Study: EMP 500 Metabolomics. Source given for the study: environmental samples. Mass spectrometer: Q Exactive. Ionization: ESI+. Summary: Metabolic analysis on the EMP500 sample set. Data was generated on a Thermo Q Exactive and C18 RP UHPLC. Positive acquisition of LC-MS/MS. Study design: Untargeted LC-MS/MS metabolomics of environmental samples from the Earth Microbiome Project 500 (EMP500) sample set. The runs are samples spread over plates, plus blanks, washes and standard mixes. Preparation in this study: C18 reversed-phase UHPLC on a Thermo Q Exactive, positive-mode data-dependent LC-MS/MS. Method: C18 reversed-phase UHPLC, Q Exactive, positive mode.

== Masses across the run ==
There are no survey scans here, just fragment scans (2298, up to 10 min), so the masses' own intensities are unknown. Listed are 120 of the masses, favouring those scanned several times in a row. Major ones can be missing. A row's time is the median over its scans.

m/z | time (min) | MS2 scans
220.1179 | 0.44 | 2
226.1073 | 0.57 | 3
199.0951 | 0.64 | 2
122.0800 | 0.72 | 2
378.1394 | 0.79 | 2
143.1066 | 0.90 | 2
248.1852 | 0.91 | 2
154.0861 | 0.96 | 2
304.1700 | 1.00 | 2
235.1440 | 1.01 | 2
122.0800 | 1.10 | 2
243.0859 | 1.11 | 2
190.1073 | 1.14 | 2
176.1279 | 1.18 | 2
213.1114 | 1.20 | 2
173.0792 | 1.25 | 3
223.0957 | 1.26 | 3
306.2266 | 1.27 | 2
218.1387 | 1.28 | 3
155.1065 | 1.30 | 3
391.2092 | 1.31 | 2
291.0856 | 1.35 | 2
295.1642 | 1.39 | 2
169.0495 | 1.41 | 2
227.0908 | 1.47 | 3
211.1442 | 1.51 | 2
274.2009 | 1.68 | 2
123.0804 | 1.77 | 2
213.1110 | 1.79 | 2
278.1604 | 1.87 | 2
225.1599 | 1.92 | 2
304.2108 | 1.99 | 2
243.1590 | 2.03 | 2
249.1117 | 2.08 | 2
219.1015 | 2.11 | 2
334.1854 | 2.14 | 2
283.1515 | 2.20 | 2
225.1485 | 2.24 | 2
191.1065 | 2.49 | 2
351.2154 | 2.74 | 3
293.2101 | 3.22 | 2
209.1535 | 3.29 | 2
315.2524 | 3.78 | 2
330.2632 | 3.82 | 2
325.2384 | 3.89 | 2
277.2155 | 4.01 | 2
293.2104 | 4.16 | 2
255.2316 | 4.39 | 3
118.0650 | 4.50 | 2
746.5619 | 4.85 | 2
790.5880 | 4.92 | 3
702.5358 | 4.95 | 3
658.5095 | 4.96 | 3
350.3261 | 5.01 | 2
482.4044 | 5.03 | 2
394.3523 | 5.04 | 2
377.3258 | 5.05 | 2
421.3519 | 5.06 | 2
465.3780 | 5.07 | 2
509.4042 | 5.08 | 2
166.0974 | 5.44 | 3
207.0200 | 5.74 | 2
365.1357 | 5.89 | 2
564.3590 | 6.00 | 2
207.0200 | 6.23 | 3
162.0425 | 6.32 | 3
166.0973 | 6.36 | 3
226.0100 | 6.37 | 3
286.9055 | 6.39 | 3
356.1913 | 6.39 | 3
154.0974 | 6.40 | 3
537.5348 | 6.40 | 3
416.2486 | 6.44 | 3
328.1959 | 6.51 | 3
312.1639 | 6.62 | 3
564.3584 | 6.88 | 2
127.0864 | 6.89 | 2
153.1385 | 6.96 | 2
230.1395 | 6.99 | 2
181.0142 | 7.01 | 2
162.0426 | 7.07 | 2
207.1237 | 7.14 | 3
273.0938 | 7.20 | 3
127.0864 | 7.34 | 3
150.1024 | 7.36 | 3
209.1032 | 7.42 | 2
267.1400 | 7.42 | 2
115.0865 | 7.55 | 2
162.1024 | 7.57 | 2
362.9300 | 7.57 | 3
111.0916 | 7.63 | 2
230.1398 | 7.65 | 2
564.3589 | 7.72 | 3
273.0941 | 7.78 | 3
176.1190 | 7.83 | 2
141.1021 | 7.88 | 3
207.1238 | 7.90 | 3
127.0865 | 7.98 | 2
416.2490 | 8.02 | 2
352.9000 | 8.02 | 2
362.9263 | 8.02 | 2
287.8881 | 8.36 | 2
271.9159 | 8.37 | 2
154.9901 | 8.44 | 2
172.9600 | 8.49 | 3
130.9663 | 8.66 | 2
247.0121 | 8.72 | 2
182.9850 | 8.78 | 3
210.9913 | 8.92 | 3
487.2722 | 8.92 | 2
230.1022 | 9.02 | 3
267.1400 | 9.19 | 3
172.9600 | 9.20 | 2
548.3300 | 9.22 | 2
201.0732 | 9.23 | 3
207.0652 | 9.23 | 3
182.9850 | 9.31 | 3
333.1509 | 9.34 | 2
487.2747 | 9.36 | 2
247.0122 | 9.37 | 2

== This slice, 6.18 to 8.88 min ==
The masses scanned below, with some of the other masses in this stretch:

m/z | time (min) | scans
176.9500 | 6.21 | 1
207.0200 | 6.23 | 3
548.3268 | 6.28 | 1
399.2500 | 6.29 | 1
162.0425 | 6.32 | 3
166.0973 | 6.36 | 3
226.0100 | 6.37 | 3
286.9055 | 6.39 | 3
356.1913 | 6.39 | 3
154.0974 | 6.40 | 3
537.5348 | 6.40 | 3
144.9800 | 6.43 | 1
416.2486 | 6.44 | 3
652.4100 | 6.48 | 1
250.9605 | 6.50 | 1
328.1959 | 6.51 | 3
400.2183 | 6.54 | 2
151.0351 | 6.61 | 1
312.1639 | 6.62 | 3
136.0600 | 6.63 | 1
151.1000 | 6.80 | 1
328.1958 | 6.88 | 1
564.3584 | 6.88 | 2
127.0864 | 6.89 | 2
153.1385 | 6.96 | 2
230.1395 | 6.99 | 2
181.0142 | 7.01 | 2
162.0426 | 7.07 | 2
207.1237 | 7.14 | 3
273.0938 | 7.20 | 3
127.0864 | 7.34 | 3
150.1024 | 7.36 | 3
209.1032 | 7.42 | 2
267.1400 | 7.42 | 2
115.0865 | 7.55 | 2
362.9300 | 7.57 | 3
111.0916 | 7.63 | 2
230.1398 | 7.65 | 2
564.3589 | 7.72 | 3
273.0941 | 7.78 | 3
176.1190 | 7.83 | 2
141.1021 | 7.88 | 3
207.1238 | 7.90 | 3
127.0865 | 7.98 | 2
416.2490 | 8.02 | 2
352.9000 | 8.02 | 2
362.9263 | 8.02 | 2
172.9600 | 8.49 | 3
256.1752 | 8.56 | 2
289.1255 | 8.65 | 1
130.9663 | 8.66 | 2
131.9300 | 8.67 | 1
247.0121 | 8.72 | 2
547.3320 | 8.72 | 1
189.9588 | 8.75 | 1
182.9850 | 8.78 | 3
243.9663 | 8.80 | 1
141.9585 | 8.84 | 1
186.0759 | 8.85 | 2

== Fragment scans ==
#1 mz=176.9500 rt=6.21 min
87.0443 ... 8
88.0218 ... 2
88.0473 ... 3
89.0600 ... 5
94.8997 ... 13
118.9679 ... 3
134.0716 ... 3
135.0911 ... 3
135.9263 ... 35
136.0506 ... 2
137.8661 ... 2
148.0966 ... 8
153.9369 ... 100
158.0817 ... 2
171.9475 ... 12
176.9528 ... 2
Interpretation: Reads as inorganic or metal-containing ion. (p = 0.80)

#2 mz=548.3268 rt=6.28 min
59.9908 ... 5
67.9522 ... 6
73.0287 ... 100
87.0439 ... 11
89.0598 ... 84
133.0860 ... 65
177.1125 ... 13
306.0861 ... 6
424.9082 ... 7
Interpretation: Assigned ions: 133.0860 C6H13O3+, 89.0598 C4H9O2+, 73.0287 C3H5O2+. Ion C23H50NO13+, likely [M+NH4]+ of C23H46O13; structure open. (p = 0.87). Class: Carboxylic acids and derivatives.
Ranked candidates for C23H46O13 [M+NH4]+: O=COCCOCCOCCOCCOCCOCCOCCOCCOCCOCCOCCO (in silico), p=20%; none of these, p=80%

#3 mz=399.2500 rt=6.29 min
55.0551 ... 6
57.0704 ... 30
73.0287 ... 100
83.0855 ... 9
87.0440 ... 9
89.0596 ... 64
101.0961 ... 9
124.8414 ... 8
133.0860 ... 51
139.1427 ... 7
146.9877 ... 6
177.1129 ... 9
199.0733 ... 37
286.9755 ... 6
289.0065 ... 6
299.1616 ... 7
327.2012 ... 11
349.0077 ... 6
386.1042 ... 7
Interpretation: Formula candidates: C18H40O7P+, score 0.79. The first would be C18H39O7P as [M+H]+. Assuming C18H40O7P+: assigned ions: 199.0733 C6H16O5P+, 133.0860 C6H13O3+, 89.0596 C4H9O2+, 83.0855 C6H11+, 73.0287 C3H5O2+, 57.0704 C4H9+. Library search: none.

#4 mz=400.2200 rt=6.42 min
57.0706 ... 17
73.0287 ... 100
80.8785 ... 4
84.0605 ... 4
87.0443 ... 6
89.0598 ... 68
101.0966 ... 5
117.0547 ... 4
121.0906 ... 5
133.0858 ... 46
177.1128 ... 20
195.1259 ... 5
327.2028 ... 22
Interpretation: Fragment formulas: 327.2028 C14H31O8+, 133.0858 C6H13O3+, 89.0598 C4H9O2+, 73.0287 C3H5O2+. Ion formula probably C16H34NO10+. (p = 0.65).
Ranked candidates for C16H30O10 [M+NH4]+: O=C(O)CCOCCOCCOCCOCCOCCOCCC(=O)O, p=38%; O=COCCOCCOCCOCCOCCOCCOCCOC=O (in silico), p=3%; none of these, p=59%

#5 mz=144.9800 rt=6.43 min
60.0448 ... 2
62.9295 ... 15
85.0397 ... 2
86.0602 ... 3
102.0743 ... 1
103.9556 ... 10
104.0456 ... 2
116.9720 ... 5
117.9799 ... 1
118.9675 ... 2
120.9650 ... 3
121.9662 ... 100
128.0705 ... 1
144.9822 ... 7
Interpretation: Reads as inorganic or metal-containing ion. A better scan would help confirm this. (p = 0.74)

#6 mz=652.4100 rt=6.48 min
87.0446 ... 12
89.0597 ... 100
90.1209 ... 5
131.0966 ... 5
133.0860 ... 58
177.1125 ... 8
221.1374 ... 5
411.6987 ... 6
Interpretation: Fragments: 177.1125 C8H17O4+, 133.0860 C6H13O3+, 89.0597 C4H9O2+, 87.0446 C4H7O2+. [M+NH4]+ of C28H58O15, probably HO-PEG14-OH, OCCOCCOCCOCCOCCOCCOCCOCCOCCOCCOCCOCCOCCOCCO. (p = 0.85). Class: Organooxygen compounds.
Ranked candidates for C28H58O15 [M+NH4]+: HO-PEG14-OH, OCCOCCOCCOCCOCCOCCOCCOCCOCCOCCOCCOCCOCCOCCO, p=85%; none of these, p=15%

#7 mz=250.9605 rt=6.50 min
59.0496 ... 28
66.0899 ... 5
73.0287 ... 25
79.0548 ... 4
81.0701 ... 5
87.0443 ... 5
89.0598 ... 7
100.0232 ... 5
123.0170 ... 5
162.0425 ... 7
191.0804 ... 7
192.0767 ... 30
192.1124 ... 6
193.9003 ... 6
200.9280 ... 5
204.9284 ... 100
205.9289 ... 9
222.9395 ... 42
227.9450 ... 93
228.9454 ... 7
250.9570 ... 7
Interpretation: Reads as inorganic or metal-containing ion. (p = 0.80)

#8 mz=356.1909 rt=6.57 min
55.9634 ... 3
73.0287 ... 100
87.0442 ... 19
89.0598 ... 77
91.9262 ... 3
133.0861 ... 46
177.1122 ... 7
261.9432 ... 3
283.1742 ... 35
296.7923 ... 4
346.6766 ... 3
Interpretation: Assigned product ions: 283.1742 C12H27O7+, 133.0861 C6H13O3+, 89.0598 C4H9O2+, 73.0287 C3H5O2+. Ion C14H30NO9+, likely [M+NH4]+ of C14H26O9; structure open. (p = 0.72).
Ranked candidates for C14H26O9 [M+NH4]+: O=C(O)CCOCCOCCOCCOCCOCCC(=O)O, p=34%; O=COCCOCCOCCOCCOCCOCCOC=O (in silico), p=6%; none of these, p=60%

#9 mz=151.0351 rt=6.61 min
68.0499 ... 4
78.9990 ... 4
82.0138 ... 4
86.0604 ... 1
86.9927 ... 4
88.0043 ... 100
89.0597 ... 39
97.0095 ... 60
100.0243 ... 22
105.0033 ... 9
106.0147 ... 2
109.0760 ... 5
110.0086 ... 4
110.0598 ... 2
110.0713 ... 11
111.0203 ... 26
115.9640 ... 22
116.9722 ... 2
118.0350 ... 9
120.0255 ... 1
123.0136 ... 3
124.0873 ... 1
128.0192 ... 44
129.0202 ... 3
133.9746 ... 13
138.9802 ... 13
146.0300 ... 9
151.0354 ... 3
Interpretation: Probably not a sample metabolite as such: magnesium adduct ion, MgC5H7N2O2+. A better scan would help confirm this. (p = 0.80)

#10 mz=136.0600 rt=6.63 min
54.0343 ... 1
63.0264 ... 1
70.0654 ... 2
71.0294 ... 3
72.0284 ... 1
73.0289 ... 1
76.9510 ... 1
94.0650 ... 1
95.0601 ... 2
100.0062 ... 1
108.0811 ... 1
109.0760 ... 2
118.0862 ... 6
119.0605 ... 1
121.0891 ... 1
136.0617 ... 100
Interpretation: Ion formula probably C4H10NO4+. A better scan would help confirm this.

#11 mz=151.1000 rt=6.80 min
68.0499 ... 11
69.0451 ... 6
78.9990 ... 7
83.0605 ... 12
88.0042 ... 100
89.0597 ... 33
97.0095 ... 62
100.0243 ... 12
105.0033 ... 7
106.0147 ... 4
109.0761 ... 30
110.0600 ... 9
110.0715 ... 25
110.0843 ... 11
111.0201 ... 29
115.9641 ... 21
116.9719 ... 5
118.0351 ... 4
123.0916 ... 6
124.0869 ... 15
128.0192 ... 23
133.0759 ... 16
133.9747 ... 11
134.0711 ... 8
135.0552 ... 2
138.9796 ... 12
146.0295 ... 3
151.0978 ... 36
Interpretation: Small ions: 110.0600 C6H8NO+, 69.0451 C3H5N2+, 68.0499 C4H6N+. Formula: undetermined. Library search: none.

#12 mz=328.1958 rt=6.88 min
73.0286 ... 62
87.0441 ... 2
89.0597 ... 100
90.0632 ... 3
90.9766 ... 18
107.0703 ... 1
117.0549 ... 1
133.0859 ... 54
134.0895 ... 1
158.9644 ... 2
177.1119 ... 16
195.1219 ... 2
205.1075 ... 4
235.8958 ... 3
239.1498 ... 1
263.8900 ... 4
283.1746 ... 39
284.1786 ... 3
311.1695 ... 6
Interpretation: Losses from the precursor: CH3NO to 283.1746. Fragments: 133.0859 C6H13O3+, 89.0597 C4H9O2+, 73.0286 C3H5O2+. [M+NH4]+ of C13H26O8, probably O=COCCOCCOCCOCCOCCOCCO. (p = 0.75).
Ranked candidates for C13H26O8 [M+NH4]+: O=COCCOCCOCCOCCOCCOCCO, p=75%; none of these, p=25%

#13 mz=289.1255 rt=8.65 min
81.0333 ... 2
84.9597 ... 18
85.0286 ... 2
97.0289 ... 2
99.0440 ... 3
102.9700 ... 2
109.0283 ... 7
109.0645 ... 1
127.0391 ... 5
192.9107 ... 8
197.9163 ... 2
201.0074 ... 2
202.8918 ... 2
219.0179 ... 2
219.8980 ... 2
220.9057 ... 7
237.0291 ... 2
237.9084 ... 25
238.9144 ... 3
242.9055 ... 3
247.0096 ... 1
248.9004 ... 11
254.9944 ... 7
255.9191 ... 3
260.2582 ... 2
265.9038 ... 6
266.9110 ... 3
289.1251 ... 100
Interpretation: Ion formula C11H22NaO7+; adduct and structure open. This ion alone may not settle the call.

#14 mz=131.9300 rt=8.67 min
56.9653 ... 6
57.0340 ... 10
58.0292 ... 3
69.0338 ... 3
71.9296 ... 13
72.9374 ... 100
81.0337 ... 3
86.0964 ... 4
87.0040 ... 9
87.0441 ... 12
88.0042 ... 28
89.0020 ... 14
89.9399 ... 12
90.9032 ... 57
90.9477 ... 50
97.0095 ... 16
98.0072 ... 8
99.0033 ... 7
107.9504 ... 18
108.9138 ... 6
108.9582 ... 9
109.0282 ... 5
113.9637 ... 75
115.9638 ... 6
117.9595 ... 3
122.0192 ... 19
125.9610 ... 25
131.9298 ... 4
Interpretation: Reads as inorganic or metal-containing ion. (p = 0.80)

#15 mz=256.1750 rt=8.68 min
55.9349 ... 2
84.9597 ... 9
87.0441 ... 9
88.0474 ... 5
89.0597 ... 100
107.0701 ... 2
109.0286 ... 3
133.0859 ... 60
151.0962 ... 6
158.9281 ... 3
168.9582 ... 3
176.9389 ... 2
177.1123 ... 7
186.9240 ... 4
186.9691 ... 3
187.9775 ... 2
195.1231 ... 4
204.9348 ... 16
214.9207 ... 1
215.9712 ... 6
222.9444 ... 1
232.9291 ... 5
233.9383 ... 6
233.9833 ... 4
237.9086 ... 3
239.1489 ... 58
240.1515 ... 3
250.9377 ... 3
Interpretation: Losses from the precursor: NH3 to 239.1489. Tentatively pentaethylene glycol, OCCOCCOCCOCCOCCO (C10H22O6, [M+NH4]+). (p = 0.60). Class: Organooxygen compounds.
Ranked candidates for C10H22O6 [M+NH4]+: pentaethylene glycol, OCCOCCOCCOCCOCCO, p=60%; none of these, p=40%

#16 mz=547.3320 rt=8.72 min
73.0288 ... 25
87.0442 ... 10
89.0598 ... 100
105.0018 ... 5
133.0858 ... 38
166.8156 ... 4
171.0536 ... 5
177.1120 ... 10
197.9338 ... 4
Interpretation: Fragments: 133.0858 C6H13O3+, 89.0598 C4H9O2+. [M+H]+ of C24H50O13, probably dodecaethylene glycol, OCCOCCOCCOCCOCCOCCOCCOCCOCCOCCOCCOCCO. (p = 0.82). Class: Organooxygen compounds.
Ranked candidates for C24H50O13 [M+H]+: dodecaethylene glycol, OCCOCCOCCOCCOCCOCCOCCOCCOCCOCCOCCOCCO, p=82%; none of these, p=18%

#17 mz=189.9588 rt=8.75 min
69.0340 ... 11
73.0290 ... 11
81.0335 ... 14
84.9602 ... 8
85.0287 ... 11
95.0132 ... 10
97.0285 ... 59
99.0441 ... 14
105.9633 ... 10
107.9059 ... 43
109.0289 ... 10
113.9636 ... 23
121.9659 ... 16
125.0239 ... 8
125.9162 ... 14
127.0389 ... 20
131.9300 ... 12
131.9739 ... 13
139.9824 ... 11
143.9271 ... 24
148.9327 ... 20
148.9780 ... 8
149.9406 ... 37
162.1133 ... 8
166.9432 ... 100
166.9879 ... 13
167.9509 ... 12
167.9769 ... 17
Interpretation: Reads as inorganic or metal-containing ion. (p = 0.80)

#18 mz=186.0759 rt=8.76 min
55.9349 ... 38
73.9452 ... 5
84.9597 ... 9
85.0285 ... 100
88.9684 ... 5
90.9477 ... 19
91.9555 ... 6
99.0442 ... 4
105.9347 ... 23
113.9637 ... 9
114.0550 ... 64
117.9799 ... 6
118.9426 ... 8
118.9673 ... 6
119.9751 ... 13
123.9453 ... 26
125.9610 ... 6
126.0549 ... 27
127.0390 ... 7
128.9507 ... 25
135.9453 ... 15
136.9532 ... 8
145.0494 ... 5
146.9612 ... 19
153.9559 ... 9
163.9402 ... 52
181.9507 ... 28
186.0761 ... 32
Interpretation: Losses from the precursor: C2H4O2 to 126.0549. Ion formula C8H12NO4+; adduct and structure open. This ion alone may not settle the call. Some main peaks are unassigned, so the spectrum may be mixed.

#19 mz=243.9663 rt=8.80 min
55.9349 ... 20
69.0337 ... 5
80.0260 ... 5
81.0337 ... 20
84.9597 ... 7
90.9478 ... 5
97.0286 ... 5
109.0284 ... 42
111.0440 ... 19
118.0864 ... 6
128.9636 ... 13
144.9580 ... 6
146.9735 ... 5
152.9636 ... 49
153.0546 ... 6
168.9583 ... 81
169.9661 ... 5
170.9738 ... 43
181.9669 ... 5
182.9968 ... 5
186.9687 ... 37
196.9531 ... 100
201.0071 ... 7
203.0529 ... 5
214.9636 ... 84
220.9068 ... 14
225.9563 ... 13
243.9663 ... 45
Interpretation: Reads as inorganic or metal-containing ion. (p = 0.80)

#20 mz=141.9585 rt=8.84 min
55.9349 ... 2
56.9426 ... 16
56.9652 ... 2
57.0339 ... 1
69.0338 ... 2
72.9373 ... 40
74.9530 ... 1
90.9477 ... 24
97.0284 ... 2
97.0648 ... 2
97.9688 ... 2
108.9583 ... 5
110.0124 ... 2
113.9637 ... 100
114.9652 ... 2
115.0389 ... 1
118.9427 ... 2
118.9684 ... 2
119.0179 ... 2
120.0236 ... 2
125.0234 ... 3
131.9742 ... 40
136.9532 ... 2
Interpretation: Reads as inorganic or metal-containing ion. (p = 0.80)

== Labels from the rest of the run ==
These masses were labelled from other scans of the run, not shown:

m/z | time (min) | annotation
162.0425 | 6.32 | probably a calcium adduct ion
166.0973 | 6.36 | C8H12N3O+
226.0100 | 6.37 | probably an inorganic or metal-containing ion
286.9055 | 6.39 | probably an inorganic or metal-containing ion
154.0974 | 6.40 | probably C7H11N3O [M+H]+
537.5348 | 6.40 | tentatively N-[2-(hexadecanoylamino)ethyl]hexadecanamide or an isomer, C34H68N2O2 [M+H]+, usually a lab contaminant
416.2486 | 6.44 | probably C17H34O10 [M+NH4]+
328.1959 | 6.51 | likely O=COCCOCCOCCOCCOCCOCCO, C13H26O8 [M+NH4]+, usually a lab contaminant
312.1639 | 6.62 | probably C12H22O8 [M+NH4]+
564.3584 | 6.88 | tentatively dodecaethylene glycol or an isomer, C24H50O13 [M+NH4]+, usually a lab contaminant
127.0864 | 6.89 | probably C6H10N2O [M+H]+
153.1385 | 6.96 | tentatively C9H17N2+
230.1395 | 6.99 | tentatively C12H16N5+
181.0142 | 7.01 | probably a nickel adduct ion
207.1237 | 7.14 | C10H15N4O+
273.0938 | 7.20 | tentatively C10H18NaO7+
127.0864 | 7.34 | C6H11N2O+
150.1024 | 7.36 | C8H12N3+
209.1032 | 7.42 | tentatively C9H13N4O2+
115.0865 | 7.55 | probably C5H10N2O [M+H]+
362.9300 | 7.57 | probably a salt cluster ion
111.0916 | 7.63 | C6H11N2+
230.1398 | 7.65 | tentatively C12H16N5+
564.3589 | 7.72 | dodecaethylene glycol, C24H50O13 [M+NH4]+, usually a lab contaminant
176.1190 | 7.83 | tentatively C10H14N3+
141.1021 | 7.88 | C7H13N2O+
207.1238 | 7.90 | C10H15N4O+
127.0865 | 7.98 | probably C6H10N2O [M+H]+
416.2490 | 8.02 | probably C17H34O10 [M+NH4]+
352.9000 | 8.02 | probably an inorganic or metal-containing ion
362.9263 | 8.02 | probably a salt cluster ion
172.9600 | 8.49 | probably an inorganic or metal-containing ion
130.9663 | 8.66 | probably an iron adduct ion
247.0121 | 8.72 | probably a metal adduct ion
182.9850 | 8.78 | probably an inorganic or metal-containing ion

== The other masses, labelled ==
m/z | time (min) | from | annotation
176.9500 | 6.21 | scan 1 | probably an inorganic or metal-containing ion
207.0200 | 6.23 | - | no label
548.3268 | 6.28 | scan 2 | probably C23H46O13 [M+NH4]+
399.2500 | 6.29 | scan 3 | no label
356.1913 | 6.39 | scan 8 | probably C14H26O9 [M+NH4]+
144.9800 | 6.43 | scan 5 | probably an inorganic or metal-containing ion
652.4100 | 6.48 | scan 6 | likely HO-PEG14-OH, C28H58O15 [M+NH4]+, usually a lab contaminant
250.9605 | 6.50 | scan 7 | probably an inorganic or metal-containing ion
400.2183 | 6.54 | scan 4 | tentatively C16H34NO10+
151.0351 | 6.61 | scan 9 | probably a magnesium adduct ion
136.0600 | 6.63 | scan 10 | tentatively C4H10NO4+
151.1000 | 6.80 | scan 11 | no label
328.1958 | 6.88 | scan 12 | likely O=COCCOCCOCCOCCOCCOCCO, C13H26O8 [M+NH4]+, usually a lab contaminant
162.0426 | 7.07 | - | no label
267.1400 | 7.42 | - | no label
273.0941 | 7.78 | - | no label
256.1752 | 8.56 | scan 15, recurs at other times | tentatively pentaethylene glycol, C10H22O6 [M+NH4]+, usually a lab contaminant (perhaps background, or a peak's tail)
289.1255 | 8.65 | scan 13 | probably C11H22NaO7+
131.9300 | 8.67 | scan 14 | probably an inorganic or metal-containing ion
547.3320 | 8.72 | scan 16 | likely dodecaethylene glycol, C24H50O13 [M+H]+, usually a lab contaminant
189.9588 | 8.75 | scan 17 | probably an inorganic or metal-containing ion
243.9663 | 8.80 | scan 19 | probably an inorganic or metal-containing ion
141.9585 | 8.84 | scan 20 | probably an inorganic or metal-containing ion
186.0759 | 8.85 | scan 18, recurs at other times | probably C8H12NO4+ (the spectrum may be mixed) (perhaps background, or a peak's tail)